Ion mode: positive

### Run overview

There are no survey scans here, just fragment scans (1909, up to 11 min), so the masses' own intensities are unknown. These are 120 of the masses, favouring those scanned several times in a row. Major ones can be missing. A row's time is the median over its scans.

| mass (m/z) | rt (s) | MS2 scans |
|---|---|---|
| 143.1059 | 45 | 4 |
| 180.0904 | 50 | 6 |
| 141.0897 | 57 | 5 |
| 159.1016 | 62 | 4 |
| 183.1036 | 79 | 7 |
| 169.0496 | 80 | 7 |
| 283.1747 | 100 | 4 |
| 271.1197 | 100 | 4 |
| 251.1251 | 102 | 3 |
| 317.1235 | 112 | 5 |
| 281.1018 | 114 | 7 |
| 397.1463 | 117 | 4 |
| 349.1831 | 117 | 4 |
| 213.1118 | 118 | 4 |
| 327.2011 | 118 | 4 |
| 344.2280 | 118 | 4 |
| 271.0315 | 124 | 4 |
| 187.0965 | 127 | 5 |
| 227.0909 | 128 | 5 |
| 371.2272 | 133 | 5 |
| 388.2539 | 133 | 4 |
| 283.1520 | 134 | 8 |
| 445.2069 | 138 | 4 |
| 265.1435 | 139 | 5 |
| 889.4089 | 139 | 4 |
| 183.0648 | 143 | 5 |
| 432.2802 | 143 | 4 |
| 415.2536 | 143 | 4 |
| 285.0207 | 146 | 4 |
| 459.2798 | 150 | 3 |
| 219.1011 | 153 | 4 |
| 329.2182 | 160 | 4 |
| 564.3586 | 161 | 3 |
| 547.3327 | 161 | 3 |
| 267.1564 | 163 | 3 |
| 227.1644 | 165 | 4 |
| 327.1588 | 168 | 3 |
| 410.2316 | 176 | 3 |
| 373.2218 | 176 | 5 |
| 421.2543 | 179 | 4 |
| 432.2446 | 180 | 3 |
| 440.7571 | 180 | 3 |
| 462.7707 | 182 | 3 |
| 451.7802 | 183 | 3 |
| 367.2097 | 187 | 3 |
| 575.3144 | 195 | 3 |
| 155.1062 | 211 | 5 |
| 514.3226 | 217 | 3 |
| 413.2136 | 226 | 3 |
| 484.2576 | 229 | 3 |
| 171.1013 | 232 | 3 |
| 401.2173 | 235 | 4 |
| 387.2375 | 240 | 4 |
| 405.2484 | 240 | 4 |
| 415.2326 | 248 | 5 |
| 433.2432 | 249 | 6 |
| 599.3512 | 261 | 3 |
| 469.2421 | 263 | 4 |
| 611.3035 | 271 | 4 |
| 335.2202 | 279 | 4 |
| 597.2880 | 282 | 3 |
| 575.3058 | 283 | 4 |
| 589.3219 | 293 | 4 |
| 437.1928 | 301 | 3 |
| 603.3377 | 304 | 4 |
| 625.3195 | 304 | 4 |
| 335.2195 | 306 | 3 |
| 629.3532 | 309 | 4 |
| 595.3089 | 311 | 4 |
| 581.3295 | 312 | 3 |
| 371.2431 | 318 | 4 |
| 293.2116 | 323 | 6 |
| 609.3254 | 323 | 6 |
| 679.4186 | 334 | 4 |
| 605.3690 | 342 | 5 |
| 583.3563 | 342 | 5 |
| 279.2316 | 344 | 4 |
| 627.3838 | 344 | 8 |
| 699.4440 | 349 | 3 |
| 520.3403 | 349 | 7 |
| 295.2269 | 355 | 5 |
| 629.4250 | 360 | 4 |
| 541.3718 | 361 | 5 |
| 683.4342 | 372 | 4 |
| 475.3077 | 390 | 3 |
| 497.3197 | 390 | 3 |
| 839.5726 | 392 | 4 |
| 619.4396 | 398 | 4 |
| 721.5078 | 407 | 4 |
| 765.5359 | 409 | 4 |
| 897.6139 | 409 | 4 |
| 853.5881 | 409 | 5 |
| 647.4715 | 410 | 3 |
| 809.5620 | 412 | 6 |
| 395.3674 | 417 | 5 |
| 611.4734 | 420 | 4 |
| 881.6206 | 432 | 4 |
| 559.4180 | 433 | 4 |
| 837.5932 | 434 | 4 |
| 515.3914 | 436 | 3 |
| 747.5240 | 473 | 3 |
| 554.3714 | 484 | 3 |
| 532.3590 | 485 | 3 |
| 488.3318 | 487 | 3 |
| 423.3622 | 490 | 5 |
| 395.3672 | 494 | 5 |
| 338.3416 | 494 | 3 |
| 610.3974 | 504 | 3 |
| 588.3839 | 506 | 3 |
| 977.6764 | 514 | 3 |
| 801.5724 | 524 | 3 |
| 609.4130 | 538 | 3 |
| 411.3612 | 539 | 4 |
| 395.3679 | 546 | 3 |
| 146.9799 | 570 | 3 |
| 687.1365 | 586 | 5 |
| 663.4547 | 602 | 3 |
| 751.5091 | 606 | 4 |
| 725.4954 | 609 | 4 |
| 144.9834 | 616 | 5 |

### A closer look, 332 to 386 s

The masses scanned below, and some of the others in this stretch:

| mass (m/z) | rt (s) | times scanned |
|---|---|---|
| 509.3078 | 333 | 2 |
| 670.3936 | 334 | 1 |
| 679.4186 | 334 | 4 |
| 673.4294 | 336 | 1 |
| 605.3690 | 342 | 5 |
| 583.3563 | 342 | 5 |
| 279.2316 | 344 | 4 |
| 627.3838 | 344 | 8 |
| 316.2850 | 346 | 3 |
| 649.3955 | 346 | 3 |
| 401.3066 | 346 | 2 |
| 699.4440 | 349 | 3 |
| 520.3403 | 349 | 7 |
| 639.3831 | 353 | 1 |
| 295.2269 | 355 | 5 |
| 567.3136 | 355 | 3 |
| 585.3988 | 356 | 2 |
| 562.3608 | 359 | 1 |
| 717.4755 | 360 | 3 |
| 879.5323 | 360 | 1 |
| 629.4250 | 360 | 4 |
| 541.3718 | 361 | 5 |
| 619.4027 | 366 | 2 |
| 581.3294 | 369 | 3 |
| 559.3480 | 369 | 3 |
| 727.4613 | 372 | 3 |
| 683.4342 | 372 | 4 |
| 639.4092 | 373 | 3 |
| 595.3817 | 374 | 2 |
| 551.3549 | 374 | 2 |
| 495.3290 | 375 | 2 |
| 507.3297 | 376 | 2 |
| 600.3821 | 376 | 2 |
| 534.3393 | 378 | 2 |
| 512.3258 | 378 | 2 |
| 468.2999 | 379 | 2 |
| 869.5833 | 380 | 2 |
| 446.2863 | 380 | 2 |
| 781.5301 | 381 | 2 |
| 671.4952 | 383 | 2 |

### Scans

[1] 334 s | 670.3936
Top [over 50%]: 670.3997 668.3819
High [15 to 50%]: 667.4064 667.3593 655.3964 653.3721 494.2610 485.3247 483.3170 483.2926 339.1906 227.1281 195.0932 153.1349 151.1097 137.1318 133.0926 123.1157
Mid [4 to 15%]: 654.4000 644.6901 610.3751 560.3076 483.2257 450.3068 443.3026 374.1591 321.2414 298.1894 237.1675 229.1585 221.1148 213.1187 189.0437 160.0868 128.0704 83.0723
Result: Fragments with one fitting formula: 160.0868 C9H10N3+, 137.1318 C10H17+, 128.0704 C6H10NO2+.

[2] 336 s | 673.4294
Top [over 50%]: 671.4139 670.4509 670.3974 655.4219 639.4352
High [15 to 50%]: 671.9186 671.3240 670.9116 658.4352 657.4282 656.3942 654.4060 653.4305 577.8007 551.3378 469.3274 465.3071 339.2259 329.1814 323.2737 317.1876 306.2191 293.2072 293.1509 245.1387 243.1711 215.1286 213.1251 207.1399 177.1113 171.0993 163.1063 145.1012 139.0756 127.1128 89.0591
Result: Fragments with one fitting formula: 145.1012 C11H13+, 139.0756 C8H11O2+, 89.0591 C4H9O2+. Possible markers: 89.0591 (polyethylene glycol unit).

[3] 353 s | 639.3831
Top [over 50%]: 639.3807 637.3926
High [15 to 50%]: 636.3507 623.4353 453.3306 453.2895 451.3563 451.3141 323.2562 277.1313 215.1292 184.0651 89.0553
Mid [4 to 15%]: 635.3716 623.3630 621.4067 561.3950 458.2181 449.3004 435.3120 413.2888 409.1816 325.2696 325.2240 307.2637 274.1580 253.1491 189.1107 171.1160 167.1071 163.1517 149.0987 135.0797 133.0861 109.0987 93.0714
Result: Fragments with one fitting formula: 171.1160 C13H15+, 167.1071 C10H15O2+, 133.0861 C6H13O3+. Possible markers: 133.0861 (polyethylene glycol unit).

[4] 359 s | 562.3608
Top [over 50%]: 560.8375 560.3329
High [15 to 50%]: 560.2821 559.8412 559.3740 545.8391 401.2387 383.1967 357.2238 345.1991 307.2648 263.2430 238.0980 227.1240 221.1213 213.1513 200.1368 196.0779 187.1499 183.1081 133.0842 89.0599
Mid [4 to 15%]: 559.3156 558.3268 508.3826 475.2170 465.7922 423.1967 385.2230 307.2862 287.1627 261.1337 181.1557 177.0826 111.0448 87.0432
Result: Fragments with one fitting formula: 89.0599 C4H9O2+, 87.0432 C4H7O2+. Possible markers: 89.0599 (polyethylene glycol unit).

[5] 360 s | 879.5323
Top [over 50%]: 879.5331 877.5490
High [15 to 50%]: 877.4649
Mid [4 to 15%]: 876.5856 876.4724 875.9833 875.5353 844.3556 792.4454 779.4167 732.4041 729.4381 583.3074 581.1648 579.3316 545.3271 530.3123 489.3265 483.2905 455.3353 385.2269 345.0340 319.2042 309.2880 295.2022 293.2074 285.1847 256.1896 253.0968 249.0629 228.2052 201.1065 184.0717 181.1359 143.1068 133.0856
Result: Fragments with one fitting formula: 143.1068 C8H15O2+, 133.0856 C6H13O3+.

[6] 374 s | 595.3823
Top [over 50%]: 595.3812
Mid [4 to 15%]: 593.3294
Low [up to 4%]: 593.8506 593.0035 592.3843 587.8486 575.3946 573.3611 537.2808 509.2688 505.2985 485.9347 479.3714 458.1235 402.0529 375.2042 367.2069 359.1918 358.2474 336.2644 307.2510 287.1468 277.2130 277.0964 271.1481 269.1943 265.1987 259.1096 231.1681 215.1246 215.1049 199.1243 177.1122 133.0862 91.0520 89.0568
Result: Best ion formula, uncertain: C33H55O9+. A better scan would help confirm this.

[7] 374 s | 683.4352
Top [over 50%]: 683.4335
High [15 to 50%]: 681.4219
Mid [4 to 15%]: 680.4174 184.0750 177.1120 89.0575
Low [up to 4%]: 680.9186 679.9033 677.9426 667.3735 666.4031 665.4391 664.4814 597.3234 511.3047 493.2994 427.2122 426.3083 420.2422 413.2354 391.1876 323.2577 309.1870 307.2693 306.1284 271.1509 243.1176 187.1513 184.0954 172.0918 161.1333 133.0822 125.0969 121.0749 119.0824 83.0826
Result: Best ion formula, uncertain: C37H63O11+. A better scan would help confirm this.

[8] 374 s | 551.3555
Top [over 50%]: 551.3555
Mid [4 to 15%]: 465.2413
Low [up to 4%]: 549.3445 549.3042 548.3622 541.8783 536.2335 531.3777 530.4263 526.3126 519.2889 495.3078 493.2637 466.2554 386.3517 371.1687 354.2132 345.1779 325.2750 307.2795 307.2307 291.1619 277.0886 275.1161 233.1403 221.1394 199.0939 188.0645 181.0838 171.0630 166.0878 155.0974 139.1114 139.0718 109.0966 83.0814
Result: Best ion formula, uncertain: C29H52NaO8+. Another ion of the same compound would help confirm this.

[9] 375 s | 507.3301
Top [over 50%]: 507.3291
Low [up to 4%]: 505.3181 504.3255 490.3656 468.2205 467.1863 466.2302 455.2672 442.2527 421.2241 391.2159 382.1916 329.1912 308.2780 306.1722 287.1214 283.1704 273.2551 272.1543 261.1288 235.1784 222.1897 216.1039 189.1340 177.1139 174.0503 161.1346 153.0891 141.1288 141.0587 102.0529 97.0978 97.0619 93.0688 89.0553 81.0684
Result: Best ion formula, uncertain: C29H47O7+. A better scan would help confirm this.

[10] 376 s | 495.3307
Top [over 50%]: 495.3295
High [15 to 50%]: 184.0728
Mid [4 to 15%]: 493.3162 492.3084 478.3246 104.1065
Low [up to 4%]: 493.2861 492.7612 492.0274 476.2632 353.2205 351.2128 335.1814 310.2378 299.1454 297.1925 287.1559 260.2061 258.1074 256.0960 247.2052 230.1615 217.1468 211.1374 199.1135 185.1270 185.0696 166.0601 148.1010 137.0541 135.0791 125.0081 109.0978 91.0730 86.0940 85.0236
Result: Fragments with one fitting formula: 166.0601 C7H8N3O2+, 104.1065 C5H14NO+. Possible markers: 104.1065 (choline).

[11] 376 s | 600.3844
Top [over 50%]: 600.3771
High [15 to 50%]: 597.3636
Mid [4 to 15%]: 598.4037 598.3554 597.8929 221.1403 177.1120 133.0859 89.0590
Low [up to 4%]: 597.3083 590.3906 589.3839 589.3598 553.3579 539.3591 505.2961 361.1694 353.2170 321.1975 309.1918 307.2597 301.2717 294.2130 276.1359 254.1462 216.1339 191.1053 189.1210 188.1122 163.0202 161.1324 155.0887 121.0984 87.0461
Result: Fragments with one fitting formula: 161.1324 C12H17+, 133.0859 C6H13O3+, 89.0590 C4H9O2+. Possible markers: 133.0859 (polyethylene glycol unit), 89.0590 (polyethylene glycol unit).

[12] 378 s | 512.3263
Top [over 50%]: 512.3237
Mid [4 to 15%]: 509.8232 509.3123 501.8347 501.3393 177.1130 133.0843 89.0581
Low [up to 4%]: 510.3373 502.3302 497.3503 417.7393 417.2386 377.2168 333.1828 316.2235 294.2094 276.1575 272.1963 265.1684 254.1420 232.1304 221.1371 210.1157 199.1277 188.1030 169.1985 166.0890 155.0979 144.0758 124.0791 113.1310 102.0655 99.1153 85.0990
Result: Fragments with one fitting formula: 144.0758 C5H10N3O2+, 102.0655 C3H8N3O+.

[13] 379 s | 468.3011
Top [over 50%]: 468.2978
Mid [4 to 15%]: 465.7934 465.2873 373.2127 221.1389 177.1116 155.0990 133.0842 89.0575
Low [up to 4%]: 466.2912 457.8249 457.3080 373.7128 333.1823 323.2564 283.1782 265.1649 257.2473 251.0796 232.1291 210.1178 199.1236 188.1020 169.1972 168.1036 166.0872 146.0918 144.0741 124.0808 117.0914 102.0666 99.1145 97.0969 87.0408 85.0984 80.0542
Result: Fragments with one fitting formula: 146.0918 C5H12N3O2+, 117.0914 C6H13O2+.

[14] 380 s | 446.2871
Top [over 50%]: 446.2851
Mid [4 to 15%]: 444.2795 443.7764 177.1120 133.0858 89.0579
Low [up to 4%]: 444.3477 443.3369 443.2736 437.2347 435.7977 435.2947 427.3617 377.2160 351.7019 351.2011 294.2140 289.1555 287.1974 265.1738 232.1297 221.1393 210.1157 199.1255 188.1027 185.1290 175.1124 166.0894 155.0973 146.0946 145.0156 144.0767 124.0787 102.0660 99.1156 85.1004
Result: Fragments with one fitting formula: 133.0858 C6H13O3+, 102.0660 C3H8N3O+, 85.1004 C6H13+. Possible markers: 133.0858 (polyethylene glycol unit).

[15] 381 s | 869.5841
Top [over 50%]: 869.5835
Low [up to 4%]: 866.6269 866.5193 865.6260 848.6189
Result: Best ion formula, uncertain: C42H86NaO16+. Another ion of the same compound would help confirm this.

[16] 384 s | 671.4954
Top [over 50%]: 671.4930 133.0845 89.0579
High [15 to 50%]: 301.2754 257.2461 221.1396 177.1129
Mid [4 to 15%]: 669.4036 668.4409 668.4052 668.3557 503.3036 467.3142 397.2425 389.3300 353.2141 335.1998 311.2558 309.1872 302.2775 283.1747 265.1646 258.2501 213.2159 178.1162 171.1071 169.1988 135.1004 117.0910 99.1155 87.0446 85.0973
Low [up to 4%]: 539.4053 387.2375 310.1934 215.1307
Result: Best ion formula, uncertain: C34H71O12+. A better scan would help confirm this.

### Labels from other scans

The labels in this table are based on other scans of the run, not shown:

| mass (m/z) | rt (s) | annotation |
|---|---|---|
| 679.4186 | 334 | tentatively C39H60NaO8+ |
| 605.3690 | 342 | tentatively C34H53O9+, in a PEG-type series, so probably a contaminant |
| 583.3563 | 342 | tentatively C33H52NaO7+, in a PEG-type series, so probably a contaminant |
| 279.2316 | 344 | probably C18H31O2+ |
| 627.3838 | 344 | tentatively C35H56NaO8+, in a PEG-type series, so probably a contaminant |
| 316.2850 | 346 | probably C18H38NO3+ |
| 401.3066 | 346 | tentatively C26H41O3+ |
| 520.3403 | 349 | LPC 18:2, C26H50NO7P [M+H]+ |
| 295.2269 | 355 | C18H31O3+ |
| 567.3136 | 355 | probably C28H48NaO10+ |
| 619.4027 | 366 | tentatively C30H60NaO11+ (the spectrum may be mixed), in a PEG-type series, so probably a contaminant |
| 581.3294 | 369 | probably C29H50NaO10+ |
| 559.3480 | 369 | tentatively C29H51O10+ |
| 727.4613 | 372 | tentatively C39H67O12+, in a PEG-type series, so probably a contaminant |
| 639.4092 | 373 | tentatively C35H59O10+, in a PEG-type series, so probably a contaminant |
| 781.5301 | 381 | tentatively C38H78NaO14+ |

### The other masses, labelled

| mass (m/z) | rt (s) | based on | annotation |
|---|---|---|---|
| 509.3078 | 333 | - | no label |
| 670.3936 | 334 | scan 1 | no label |
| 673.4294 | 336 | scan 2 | no label |
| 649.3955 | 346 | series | likely an ethoxylated polymer, one of a series 44.026 Da apart in neutral mass |
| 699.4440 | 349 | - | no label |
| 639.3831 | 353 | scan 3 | no label |
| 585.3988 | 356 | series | likely an ethoxylated polymer, one of a series 44.026 Da apart in neutral mass |
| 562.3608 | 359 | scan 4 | no label |
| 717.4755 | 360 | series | likely an ethoxylated polymer, one of a series 44.026 Da apart in neutral mass |
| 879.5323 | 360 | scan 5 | no label |
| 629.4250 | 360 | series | likely an ethoxylated polymer, one of a series 44.026 Da apart in neutral mass |
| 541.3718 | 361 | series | likely an ethoxylated polymer, one of a series 44.026 Da apart in neutral mass |
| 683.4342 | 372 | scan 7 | tentatively C37H63O11+, in a PEG-type series, so probably a contaminant |
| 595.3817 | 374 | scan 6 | tentatively C33H55O9+, in a PEG-type series, so probably a contaminant |
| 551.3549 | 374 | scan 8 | tentatively C29H52NaO8+, in a PEG-type series, so probably a contaminant |
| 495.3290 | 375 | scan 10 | no label |
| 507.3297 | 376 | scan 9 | tentatively C29H47O7+, in a PEG-type series, so probably a contaminant |
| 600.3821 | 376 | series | likely an ethoxylated polymer, one of a series 44.026 Da apart in neutral mass |
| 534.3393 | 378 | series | likely an ethoxylated polymer, one of a series 44.026 Da apart in neutral mass |
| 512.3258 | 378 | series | likely an ethoxylated polymer, one of a series 44.026 Da apart in neutral mass |
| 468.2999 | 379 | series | likely an ethoxylated polymer, one of a series 44.026 Da apart in neutral mass |
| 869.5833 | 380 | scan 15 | tentatively C42H86NaO16+ |
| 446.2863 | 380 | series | likely an ethoxylated polymer, one of a series 44.026 Da apart in neutral mass |
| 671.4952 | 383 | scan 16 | tentatively C34H71O12+, in a PEG-type series, so probably a contaminant |